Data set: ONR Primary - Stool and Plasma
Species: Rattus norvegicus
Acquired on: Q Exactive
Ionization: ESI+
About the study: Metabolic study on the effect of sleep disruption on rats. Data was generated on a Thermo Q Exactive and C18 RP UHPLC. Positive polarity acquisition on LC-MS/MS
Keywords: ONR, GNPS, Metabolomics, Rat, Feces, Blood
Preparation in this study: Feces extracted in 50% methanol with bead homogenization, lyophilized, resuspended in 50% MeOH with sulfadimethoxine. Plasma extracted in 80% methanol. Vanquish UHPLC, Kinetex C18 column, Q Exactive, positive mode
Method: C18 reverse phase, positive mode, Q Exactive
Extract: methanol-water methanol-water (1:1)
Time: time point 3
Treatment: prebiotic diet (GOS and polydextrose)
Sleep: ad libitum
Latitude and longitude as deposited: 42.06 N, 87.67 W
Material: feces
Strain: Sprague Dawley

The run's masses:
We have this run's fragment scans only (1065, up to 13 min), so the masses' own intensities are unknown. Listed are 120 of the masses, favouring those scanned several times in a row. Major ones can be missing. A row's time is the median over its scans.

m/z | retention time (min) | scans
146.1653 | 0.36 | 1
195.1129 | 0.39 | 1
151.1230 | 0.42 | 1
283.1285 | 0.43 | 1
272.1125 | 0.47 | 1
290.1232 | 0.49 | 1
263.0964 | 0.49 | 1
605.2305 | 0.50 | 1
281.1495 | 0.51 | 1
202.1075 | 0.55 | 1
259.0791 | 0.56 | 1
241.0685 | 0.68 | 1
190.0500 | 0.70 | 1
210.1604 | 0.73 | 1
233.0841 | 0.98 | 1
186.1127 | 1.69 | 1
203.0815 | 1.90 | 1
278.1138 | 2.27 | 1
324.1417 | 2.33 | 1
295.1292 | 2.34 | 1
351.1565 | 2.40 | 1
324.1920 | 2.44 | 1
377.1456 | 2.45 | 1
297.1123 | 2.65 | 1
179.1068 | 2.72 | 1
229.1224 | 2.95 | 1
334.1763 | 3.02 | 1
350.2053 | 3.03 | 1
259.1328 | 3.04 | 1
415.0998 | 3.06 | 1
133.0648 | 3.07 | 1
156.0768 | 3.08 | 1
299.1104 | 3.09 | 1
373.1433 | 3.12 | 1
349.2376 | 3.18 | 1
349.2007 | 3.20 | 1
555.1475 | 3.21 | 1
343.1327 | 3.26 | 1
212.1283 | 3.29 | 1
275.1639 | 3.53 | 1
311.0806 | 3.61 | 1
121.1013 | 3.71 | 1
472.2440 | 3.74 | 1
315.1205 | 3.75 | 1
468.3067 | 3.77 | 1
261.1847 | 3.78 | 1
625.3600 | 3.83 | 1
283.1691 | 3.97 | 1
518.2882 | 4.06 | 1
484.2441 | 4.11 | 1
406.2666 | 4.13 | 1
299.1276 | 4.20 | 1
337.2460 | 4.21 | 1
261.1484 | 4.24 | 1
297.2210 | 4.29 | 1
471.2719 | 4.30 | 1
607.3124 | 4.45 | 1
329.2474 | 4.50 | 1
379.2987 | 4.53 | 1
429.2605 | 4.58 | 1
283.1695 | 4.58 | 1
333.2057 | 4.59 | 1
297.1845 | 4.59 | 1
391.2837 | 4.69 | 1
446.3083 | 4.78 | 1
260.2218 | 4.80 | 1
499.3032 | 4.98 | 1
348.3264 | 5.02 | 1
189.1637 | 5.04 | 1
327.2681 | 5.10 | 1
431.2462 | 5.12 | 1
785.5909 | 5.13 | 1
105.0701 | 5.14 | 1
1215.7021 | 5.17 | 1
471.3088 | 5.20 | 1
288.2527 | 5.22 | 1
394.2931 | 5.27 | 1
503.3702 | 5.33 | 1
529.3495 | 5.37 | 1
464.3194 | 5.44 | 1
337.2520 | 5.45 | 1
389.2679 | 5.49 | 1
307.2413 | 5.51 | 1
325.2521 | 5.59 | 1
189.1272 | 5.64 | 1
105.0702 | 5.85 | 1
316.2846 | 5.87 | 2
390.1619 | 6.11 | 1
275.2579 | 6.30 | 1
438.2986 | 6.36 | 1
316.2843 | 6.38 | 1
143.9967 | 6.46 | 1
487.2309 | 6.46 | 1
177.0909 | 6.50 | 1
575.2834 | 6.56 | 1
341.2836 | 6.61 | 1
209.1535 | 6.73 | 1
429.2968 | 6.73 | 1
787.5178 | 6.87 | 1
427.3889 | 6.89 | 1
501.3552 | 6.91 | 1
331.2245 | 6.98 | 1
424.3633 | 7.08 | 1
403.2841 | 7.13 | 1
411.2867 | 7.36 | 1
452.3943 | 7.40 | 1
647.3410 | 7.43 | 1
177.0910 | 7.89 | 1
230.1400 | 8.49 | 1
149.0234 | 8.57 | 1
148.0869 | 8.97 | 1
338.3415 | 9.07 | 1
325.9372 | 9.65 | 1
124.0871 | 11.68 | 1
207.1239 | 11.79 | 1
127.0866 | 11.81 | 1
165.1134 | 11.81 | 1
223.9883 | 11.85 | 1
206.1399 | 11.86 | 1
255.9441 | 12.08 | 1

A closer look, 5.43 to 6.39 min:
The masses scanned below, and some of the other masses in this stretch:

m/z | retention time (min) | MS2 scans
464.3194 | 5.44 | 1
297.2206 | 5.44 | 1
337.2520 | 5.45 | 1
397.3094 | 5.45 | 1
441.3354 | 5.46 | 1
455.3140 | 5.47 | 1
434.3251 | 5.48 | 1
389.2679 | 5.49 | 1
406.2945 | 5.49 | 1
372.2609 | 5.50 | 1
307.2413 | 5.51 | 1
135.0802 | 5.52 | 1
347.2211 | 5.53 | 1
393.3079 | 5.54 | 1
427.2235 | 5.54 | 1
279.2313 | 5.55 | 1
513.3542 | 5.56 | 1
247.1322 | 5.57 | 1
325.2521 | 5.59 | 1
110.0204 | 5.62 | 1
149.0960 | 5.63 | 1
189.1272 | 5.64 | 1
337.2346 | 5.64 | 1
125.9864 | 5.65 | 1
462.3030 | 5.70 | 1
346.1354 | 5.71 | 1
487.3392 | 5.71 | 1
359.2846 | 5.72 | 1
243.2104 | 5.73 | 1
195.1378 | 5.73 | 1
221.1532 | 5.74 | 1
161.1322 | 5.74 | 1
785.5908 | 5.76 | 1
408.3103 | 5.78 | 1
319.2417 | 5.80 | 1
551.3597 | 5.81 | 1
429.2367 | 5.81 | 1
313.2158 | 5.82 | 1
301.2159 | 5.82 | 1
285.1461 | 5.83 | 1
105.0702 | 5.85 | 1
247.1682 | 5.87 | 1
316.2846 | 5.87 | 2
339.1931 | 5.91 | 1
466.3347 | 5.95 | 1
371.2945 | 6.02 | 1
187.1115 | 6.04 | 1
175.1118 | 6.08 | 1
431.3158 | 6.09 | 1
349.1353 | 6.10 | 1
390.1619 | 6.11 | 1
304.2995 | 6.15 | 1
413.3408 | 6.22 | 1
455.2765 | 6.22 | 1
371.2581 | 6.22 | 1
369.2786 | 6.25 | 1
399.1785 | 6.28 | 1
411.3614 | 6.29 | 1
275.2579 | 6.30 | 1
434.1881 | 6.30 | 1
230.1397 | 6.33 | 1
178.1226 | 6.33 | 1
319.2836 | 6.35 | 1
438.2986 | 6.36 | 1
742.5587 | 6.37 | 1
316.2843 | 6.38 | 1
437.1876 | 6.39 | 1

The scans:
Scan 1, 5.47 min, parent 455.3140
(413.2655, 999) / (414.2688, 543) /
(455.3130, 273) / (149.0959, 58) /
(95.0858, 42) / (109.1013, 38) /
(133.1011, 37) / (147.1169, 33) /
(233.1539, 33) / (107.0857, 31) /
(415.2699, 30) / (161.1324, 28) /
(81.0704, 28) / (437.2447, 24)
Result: Ion formula probably C27H44NaO4+. This scan alone may not settle the call. Estimated probability 0.58.
Annotated peaks:
- 455.3130 = C27H44NaO4+ (precursor)
- 413.2655 = C24H38NaO4+ loss of C3H6
- 149.0959 = C10H13O+
- 95.0858 = C7H11+
Candidates for C27H44O4 [M+Na]+, with the chance of each:
- Calcitetrol, C=C1C(=CC=C2CCCC3(C)C2CCC3C(C)CCC(O)C(C)(C)O)CC(O)CC1O, p=10%
- other, p=90%

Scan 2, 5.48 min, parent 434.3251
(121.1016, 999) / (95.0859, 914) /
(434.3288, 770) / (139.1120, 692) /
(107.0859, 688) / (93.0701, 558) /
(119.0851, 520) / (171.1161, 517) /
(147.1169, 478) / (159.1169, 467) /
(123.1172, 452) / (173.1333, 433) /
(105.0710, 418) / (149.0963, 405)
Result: Ion formula probably C26H44NO4+. Estimated probability 0.84.
Annotated peaks:
- 434.3288 = C26H44NO4+ (precursor)
- 173.1333 = C13H17+
- 171.1161 = C13H15+
- 159.1169 = C12H15+
- 149.0963 = C10H13O+
- 147.1169 = C11H15+
- 139.1120 = C9H15O+
- 123.1172 = C9H15+
- 121.1016 = C9H13+
- 119.0851 = C9H11+
- 107.0859 = C8H11+
- 105.0710 = C8H9+
- 95.0859 = C7H11+
- 93.0701 = C7H9+

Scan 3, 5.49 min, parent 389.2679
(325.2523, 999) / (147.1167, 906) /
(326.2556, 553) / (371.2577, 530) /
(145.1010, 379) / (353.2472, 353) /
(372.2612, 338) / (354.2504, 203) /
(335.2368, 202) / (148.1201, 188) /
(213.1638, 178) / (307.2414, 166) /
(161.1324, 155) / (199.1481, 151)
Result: Composition C24H37O4+; not identified further. Estimated probability 1.00. Likely class: Steroids and steroid derivatives.
Annotated peaks:
- 371.2577 = C24H35O3+ loss of H2O
- 353.2472 = C24H33O2+ loss of 2 H2O
- 335.2368 = C24H31O+ loss of 3 H2O
- 325.2523 = C23H33O+ loss of CH2O2 + H2O
- 307.2414 = C23H31+
- 213.1638 = C16H21+ loss of C8H16O4
- 199.1481 = C15H19+ loss of C9H18O4
- 161.1324 = C12H17+
- 147.1167 = C11H15+
- 145.1010 = C11H13+

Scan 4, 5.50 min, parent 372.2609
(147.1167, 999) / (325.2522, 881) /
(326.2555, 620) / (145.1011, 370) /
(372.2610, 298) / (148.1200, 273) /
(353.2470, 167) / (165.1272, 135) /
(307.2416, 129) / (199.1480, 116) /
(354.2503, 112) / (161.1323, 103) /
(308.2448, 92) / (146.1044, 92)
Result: Ion formula probably C24H35O3+. The selected precursor is its M+1 isotope peak. Estimated probability 0.73.

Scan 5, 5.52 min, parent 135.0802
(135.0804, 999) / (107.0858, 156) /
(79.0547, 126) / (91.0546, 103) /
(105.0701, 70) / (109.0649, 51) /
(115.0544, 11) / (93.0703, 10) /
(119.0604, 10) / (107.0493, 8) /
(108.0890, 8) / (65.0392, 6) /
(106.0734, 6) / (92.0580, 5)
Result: Composition C9H11O+; not identified further. Estimated probability 1.00.
Annotated peaks:
- 135.0804 = C9H11O+ (precursor)
- 109.0649 = C7H9O+ loss of C2H2
- 107.0858 = C8H11+ loss of CO
- 107.0493 = C7H7O+ loss of C2H4
- 105.0701 = C8H9+ loss of CH2O
- 93.0703 = C7H9+ loss of C2H2O
- 91.0546 = C7H7+ loss of C2H4O
- 79.0547 = C6H7+ loss of C3H4O

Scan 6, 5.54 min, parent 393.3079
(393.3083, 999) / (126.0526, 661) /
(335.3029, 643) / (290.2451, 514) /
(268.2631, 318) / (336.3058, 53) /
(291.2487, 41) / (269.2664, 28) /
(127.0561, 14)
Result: [M+Na]+ of C21H42N2O3; probably Myristamidopropyl betaine, CCCCCCCCCCCCCC(=O)NCCC[N+](C)(C)CC(=O)[O-] or a near isomer. Estimated probability 0.74. Likely class: Carboxylic acids and derivatives.
Annotated peaks:
- 393.3083 = C21H42N2NaO3+ (precursor)
- 335.3029 = C19H40N2NaO+ loss of C2H2O2
- 290.2451 = C17H33NNaO+ loss of C4H9NO2
- 268.2631 = C17H34NO+ loss of C4H8NNaO2
- 126.0526 = C4H9NNaO2+

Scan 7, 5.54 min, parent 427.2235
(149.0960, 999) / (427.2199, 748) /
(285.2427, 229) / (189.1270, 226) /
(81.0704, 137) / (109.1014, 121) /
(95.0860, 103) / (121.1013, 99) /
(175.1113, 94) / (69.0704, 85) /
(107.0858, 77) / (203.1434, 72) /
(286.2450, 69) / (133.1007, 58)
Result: Small ions: 149.0960 C10H13O+, 121.1013 C9H13+, 109.1014 C8H13+, 107.0858 C8H11+, 95.0860 C7H11+, 81.0704 C6H9+, 69.0704 C5H9+. Tentative formulas, best first: C22H36O6P+ 0.46; C19H36N2NaO5S+ 0.13. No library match. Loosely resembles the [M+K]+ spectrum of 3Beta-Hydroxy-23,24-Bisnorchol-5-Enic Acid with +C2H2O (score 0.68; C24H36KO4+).

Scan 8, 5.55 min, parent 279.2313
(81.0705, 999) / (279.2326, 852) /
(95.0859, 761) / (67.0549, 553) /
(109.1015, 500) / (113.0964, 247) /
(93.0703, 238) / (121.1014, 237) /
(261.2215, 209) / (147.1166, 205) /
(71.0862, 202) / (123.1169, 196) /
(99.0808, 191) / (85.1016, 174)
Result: Composition C18H31O2+; not identified further. Estimated probability 1.00. Likely class: Fatty Acyls.
Annotated peaks:
- 279.2326 = C18H31O2+ (precursor)
- 261.2215 = C18H29O+ loss of H2O
- 147.1166 = C11H15+ loss of C7H16O2
- 123.1169 = C9H15+ loss of C9H16O2
- 121.1014 = C9H13+ loss of C9H18O2
- 113.0964 = C7H13O+ loss of C11H18O
- 109.1015 = C8H13+ loss of C10H18O2
- 99.0808 = C6H11O+ loss of C12H20O
- 95.0859 = C7H11+ loss of C11H20O2
- 93.0703 = C7H9+ loss of C11H22O2
- 85.1016 = C6H13+ loss of C12H18O2
- 81.0705 = C6H9+ loss of C12H22O2
- 71.0862 = C5H11+
- 67.0549 = C5H7+

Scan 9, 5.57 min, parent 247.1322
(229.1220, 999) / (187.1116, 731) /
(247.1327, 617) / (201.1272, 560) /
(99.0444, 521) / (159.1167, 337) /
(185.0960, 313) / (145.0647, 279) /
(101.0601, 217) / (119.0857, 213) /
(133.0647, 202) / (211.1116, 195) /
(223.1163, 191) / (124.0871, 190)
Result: Composition C15H19O3+; not identified further. Estimated probability 1.00.
Annotated peaks:
- 247.1327 = C15H19O3+ (precursor)
- 229.1220 = C15H17O2+ loss of H2O
- 211.1116 = C15H15O+ loss of 2 H2O
- 201.1272 = C14H17O+ loss of CH2O2
- 187.1116 = C13H15O+ loss of C2H4O2
- 185.0960 = C13H13O+ loss of C2H6O2
- 159.1167 = C12H15+ loss of C3H4O3
- 145.0647 = C10H9O+ loss of C5H10O2
- 133.0647 = C9H9O+ loss of C6H10O2
- 119.0857 = C9H11+ loss of C6H8O3
- 101.0601 = C5H9O2+ loss of C10H10O
- 99.0444 = C5H7O2+ loss of C10H12O

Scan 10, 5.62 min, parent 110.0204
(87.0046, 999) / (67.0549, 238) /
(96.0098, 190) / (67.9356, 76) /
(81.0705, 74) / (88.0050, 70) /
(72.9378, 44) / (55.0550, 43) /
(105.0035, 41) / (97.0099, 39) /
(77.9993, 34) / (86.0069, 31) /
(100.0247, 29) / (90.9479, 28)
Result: Reads as inorganic or metal-containing ion. This scan alone may not settle the call. Estimated probability 0.89.

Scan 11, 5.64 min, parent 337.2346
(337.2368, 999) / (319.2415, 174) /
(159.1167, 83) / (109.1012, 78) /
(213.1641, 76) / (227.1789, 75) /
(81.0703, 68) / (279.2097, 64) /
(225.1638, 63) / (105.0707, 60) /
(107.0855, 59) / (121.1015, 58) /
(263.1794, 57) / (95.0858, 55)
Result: Ion formula probably C18H34NaO4+. The call may need more than this one scan.

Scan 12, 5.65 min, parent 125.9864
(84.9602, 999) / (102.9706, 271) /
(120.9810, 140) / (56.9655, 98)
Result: Probably not a sample metabolite as such: calcium adduct ion, CaC3H4NO2+. Estimated probability 0.65.

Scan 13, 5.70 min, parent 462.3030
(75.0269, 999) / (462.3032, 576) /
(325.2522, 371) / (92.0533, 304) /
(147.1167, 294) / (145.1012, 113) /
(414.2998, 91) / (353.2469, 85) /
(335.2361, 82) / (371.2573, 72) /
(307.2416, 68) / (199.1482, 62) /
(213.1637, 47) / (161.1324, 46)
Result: Likely formula C27H43NO3S ([M+H]+, ion C27H44NO3S+). Estimated probability 0.85. Likely class: Steroids and steroid derivatives.
Annotated peaks:
- 462.3032 = C27H44NO3S+ (precursor)
- 414.2998 = C26H40NO3+ loss of CH4S
- 371.2573 = C24H35O3+ loss of C3H9NS
- 353.2469 = C24H33O2+
- 335.2361 = C24H31O+
- 325.2522 = C23H33O+ loss of C4H11NO2S
- 307.2416 = C23H31+
- 213.1637 = C16H21+
- 199.1482 = C15H19+
- 161.1324 = C12H17+
- 147.1167 = C11H15+
- 145.1012 = C11H13+
- 92.0533 = C3H10NS+
- 75.0269 = C3H7S+

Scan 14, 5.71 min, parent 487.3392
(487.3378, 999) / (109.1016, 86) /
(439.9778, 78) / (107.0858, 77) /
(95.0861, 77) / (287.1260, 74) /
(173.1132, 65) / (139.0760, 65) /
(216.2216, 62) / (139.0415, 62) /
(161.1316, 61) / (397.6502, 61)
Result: Ion formula probably C28H48NaO5+. This scan alone may not settle the call.

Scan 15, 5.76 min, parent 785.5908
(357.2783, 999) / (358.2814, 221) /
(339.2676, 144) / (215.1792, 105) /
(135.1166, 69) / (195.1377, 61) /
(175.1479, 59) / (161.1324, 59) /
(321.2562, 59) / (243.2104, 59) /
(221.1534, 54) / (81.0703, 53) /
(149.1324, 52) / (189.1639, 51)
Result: Composition C48H81O8+; not identified further. Estimated probability 1.00. Likely class: Steroids and steroid derivatives.
Annotated peaks:
- 357.2783 = C24H37O2+
- 339.2676 = C24H35O+
- 243.2104 = C18H27+
- 221.1534 = C14H21O2+
- 215.1792 = C16H23+
- 195.1377 = C12H19O2+
- 189.1639 = C14H21+
- 175.1479 = C13H19+
- 161.1324 = C12H17+
- 149.1324 = C11H17+
- 135.1166 = C10H15+
- 81.0703 = C6H9+

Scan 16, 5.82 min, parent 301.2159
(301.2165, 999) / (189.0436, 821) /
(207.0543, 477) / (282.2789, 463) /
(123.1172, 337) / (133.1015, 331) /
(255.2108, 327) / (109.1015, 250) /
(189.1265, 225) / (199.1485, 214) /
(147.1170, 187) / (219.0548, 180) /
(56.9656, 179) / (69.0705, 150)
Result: Composition C20H29O2+; not identified further. Estimated probability 0.98.
Annotated peaks:
- 301.2165 = C20H29O2+ (precursor)
- 255.2108 = C19H27+ loss of CH2O2
- 199.1485 = C15H19+ loss of C5H10O2
- 147.1170 = C11H15+ loss of C9H14O2
- 133.1015 = C10H13+ loss of C10H16O2
- 123.1172 = C9H15+ loss of C11H14O2
- 109.1015 = C8H13+ loss of C12H16O2
- 69.0705 = C5H9+

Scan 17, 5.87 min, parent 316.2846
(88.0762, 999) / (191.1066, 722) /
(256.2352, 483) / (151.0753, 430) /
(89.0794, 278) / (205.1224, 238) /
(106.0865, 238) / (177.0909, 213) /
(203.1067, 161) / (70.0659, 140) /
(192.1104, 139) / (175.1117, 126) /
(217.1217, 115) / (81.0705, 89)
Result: Composition C18H38NO3+; not identified further. Much of the strong signal is not assigned to this ion.

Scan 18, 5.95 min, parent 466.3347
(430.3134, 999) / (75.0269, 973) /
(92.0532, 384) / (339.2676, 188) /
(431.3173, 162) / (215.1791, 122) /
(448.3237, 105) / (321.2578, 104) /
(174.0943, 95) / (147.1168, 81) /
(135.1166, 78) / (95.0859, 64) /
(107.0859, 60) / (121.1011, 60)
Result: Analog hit: Met-HDCA | CSCCC(NC(=O)CCC(C)C1CCC2C3CC(O)C4CC(O)CCC4(C)C3CCC12C)C(=O)O | [M+H]+ | delta -58.0055 | -C2H2O2. So [M+H]+ of C27H47NO3S. Treat the relationship as a lead only.
Annotated peaks:
- 448.3237 = C27H46NO2S+ loss of H2O
- 430.3134 = C27H44NOS+ loss of 2 H2O
- 339.2676 = C24H35O+
- 321.2578 = C24H33+
- 215.1791 = C16H23+
- 174.0943 = C8H16NOS+
- 147.1168 = C11H15+
- 135.1166 = C10H15+
- 121.1011 = C9H13+
- 107.0859 = C8H11+
- 95.0859 = C7H11+
- 92.0532 = C3H10NS+
- 75.0269 = C3H7S+

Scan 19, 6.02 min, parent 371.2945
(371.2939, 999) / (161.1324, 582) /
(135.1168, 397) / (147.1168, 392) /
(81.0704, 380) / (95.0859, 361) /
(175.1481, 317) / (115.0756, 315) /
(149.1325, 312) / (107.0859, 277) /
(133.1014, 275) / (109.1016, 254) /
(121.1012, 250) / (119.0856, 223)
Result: Composition C25H39O2+; not identified further. Estimated probability 1.00. Likely class: Steroids and steroid derivatives.
Annotated peaks:
- 371.2939 = C25H39O2+ (precursor)
- 175.1481 = C13H19+ loss of C12H20O2
- 161.1324 = C12H17+
- 149.1325 = C11H17+
- 147.1168 = C11H15+
- 135.1168 = C10H15+
- 133.1014 = C10H13+
- 121.1012 = C9H13+
- 119.0856 = C9H11+
- 115.0756 = C6H11O2+
- 109.1016 = C8H13+
- 107.0859 = C8H11+
- 95.0859 = C7H11+
- 81.0704 = C6H9+

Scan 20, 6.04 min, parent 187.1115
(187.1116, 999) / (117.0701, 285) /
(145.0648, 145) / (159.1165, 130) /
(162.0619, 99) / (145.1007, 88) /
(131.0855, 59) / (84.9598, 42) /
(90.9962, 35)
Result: Composition C13H15O+; not identified further. Estimated probability 1.00.
Annotated peaks:
- 187.1116 = C13H15O+ (precursor)
- 159.1165 = C12H15+ loss of CO
- 145.1007 = C11H13+ loss of C2H2O
- 145.0648 = C10H9O+ loss of C3H6
- 131.0855 = C10H11+ loss of C3H4O
- 117.0701 = C9H9+ loss of C4H6O

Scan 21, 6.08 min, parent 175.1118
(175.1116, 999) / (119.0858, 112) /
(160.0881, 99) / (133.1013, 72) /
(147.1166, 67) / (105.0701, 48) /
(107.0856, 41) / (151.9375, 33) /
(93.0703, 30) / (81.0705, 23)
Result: Composition C12H15O+; not identified further. Estimated probability 0.99.
Annotated peaks:
- 175.1116 = C12H15O+ (precursor)
- 160.0881 = C11H12O+•
- 147.1166 = C11H15+ loss of CO
- 133.1013 = C10H13+ loss of C2H2O
- 119.0858 = C9H11+ loss of C3H4O
- 107.0856 = C8H11+ loss of C4H4O
- 105.0701 = C8H9+ loss of C4H6O
- 93.0703 = C7H9+ loss of C5H6O
- 81.0705 = C6H9+ loss of C6H6O

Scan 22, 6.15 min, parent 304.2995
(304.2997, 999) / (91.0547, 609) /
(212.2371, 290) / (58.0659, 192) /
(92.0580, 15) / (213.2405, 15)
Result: [M]+ of C21H38N: Benzododecinium, CCCCCCCCCCCC[N+](C)(C)Cc1ccccc1, or an isomer much like it. Estimated probability 0.97. Likely class: Benzene and substituted derivatives.
Annotated peaks:
- 304.2997 = C21H38N+ (precursor)
- 212.2371 = C14H30N+ loss of C7H8
- 91.0547 = C7H7+
- 58.0659 = C3H8N+

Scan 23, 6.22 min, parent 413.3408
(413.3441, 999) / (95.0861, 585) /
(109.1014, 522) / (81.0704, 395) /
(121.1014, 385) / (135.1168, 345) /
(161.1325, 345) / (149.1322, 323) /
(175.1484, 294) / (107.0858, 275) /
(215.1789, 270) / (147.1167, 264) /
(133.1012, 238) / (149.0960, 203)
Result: Composition C28H45O2+; not identified further. Estimated probability 1.00.
Annotated peaks:
- 413.3441 = C28H45O2+ (precursor)
- 215.1789 = C16H23+ loss of C12H22O2
- 175.1484 = C13H19+
- 161.1325 = C12H17+
- 149.1322 = C11H17+
- 149.0960 = C10H13O+
- 147.1167 = C11H15+
- 135.1168 = C10H15+
- 133.1012 = C10H13+
- 121.1014 = C9H13+
- 109.1014 = C8H13+
- 107.0858 = C8H11+
- 95.0861 = C7H11+
- 81.0704 = C6H9+

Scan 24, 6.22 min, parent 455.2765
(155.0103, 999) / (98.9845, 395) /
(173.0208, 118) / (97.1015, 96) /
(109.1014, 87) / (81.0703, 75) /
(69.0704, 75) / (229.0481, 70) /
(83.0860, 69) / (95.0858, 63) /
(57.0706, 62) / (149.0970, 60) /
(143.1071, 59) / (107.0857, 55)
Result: Likely formula C21H43O8P ([M+H]+, ion C21H44O8P+). Estimated probability 0.95. Likely class: Glycerophospholipids.
Annotated peaks:
- 229.0481 = C6H14O7P+
- 173.0208 = C3H10O6P+
- 155.0103 = C3H8O5P+
- 149.0970 = C10H13O+
- 143.1071 = C8H15O2+
- 109.1014 = C8H13+
- 107.0857 = C8H11+
- 98.9845 = H4O4P+
- 97.1015 = C7H13+
- 95.0858 = C7H11+
- 83.0860 = C6H11+
- 81.0703 = C6H9+
- 69.0704 = C5H9+
- 57.0706 = C4H9+

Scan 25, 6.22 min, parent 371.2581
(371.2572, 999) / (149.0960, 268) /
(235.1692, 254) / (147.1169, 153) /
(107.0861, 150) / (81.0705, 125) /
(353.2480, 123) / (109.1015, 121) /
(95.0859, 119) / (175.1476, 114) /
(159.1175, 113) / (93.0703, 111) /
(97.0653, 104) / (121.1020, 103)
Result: Composition C24H35O3+; not identified further. Estimated probability 1.00. Likely class: Steroids and steroid derivatives.
Annotated peaks:
- 371.2572 = C24H35O3+ (precursor)
- 353.2480 = C24H33O2+ loss of H2O
- 235.1692 = C15H23O2+ loss of C9H12O
- 175.1476 = C13H19+ loss of C11H16O3
- 159.1175 = C12H15+
- 149.0960 = C10H13O+
- 147.1169 = C11H15+
- 121.1020 = C9H13+
- 109.1015 = C8H13+
- 107.0861 = C8H11+
- 97.0653 = C6H9O+
- 95.0859 = C7H11+
- 93.0703 = C7H9+
- 81.0705 = C6H9+

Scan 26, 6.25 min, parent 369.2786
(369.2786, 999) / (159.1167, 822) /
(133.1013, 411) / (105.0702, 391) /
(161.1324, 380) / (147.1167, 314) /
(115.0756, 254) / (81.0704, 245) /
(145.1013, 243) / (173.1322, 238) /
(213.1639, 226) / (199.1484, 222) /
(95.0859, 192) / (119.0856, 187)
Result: Composition C25H37O2+; not identified further. Estimated probability 1.00. Likely class: Steroids and steroid derivatives.
Annotated peaks:
- 369.2786 = C25H37O2+ (precursor)
- 213.1639 = C16H21+ loss of C9H16O2
- 199.1484 = C15H19+ loss of C10H18O2
- 173.1322 = C13H17+ loss of C12H20O2
- 161.1324 = C12H17+
- 159.1167 = C12H15+
- 147.1167 = C11H15+
- 145.1013 = C11H13+
- 133.1013 = C10H13+
- 119.0856 = C9H11+
- 115.0756 = C6H11O2+
- 105.0702 = C8H9+
- 95.0859 = C7H11+
- 81.0704 = C6H9+

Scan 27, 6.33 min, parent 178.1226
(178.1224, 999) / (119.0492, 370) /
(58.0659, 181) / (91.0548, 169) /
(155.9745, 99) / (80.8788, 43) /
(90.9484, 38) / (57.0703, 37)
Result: Composition C11H16NO+; not identified further. Estimated probability 1.00.
Annotated peaks:
- 178.1224 = C11H16NO+ (precursor)
- 119.0492 = C8H7O+ loss of C3H9N
- 91.0548 = C7H7+ loss of C4H9NO
- 58.0659 = C3H8N+ loss of C8H8O
- 57.0703 = C4H9+ loss of C7H7NO
Candidates for C11H16NO [M]+, with the chance of each:
- (3-formylphenyl)methyl-trimethylazanium, C[N+](C)(C)Cc1cccc(C=O)c1, p=34%
- (2-formylphenyl)methyl-trimethylazanium, C[N+](C)(C)Cc1ccccc1C=O, p=27%
- trimethyl(phenacyl)azanium, C[N+](C)(C)CC(=O)c1ccccc1, p=16%
- (4-formylphenyl)methyl-trimethylazanium, C[N+](C)(C)Cc1ccc(C=O)cc1, p=4%
- other, p=19%

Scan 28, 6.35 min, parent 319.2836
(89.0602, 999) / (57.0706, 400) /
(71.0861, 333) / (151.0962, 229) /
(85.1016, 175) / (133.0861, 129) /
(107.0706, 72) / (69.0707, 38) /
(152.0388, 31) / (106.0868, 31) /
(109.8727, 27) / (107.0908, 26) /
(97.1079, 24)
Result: [M+H]+, C18H38O4, CCCCCCCCCCCCOCCOCCOCCO, Triethylene Glycol Monododecyl Ether [level 2] Chain, branch and double-bond positions are not determined.
Annotated peaks:
- 151.0962 = C6H15O4+ loss of C12H24
- 107.0706 = C4H11O3+
- 85.1016 = C6H13+
- 71.0861 = C5H11+
- 57.0706 = C4H9+

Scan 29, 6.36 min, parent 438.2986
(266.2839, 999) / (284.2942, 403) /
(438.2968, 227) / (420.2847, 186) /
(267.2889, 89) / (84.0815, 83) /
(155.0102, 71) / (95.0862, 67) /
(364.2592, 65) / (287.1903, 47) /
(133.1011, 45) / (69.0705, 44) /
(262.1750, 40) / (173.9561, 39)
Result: [M+H]+ of C21H44NO6P. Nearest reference: LPE O-16:1; the fit is partial. Double-bond position and branching are not determined. (ether lysophosphatidylethanolamine).
Annotated peaks:
- 438.2968 = C21H45NO6P+ (precursor)
- 284.2942 = C18H38NO+ loss of C3H7O5P
- 266.2839 = C18H36N+ loss of C3H9O6P
- 155.0102 = C3H8O5P+
- 95.0862 = C7H11+
- 84.0815 = C5H10N+

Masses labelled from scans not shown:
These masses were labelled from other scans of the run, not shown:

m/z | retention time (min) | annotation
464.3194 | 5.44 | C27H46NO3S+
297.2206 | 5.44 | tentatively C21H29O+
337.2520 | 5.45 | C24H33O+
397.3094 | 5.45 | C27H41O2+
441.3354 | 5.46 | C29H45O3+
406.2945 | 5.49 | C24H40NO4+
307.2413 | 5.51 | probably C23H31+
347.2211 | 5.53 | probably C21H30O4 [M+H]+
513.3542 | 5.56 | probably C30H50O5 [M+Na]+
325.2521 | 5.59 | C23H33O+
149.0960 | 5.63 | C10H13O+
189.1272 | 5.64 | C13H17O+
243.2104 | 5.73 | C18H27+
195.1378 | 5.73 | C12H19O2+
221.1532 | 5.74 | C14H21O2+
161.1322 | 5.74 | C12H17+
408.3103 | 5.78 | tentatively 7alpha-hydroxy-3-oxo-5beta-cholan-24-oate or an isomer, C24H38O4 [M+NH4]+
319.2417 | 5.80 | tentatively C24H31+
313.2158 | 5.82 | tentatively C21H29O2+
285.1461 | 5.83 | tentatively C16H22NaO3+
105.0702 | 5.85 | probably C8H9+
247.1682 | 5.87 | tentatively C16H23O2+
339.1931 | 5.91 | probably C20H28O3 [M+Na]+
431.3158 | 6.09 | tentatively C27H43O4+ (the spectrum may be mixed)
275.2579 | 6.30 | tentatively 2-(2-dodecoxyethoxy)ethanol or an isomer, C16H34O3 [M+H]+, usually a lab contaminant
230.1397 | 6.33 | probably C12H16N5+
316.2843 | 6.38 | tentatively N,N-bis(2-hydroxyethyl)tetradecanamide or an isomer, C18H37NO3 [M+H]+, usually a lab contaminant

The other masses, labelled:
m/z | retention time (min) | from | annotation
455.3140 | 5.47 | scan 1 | tentatively C27H44NaO4+
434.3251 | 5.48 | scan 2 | tentatively C26H44NO4+
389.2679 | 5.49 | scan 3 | C24H37O4+
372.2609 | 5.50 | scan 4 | perhaps an isotope peak of C24H35O3+
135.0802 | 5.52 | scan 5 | C9H11O+
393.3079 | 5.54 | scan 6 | likely Myristamidopropyl betaine or an isomer, C21H42N2O3 [M+Na]+, usually a lab contaminant
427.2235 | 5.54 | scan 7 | unlabelled
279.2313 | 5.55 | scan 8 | C18H31O2+
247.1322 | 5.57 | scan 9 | C15H19O3+
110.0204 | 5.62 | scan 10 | probably an inorganic or metal-containing ion
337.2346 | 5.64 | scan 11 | tentatively C18H34NaO4+
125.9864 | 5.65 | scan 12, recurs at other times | probably a calcium adduct ion (perhaps background, or a peak's tail)
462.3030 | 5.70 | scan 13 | probably C27H43NO3S [M+H]+
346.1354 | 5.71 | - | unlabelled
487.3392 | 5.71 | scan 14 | tentatively C28H48NaO5+
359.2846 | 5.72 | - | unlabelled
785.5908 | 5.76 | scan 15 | C48H81O8+
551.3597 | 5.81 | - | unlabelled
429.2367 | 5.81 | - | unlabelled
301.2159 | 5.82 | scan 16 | C20H29O2+
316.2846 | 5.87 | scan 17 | probably C18H38NO3+ (the spectrum may be mixed)
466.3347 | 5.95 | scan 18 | probably C27H47NO3S [M+H]+
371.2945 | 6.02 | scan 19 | C25H39O2+
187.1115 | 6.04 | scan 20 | C13H15O+
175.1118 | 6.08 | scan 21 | C12H15O+
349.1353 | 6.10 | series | probably a PEG-type polymer or detergent, in a series 44.026 Da apart in neutral mass
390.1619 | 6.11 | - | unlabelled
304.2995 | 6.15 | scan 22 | Benzododecinium or an isomer, C21H38N [M]+, usually a lab contaminant
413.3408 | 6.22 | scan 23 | C28H45O2+
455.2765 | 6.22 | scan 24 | probably C21H43O8P [M+H]+
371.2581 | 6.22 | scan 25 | C24H35O3+
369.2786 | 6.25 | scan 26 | C25H37O2+
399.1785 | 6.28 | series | probably a PEG-type polymer or detergent, in a series 44.026 Da apart in neutral mass
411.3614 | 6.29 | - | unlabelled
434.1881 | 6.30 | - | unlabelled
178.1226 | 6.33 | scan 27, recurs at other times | C11H16NO+ (perhaps background, or a peak's tail)
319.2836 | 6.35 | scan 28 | putatively Triethylene Glycol Monododecyl Ether or an isomer, C18H38O4 [M+H]+, usually a lab contaminant
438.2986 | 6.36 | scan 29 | tentatively LPE O-16:1 or an isomer, C21H44NO6P [M+H]+
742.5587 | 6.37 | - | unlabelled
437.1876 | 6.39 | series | probably a PEG-type polymer or detergent, in a series 44.026 Da apart in neutral mass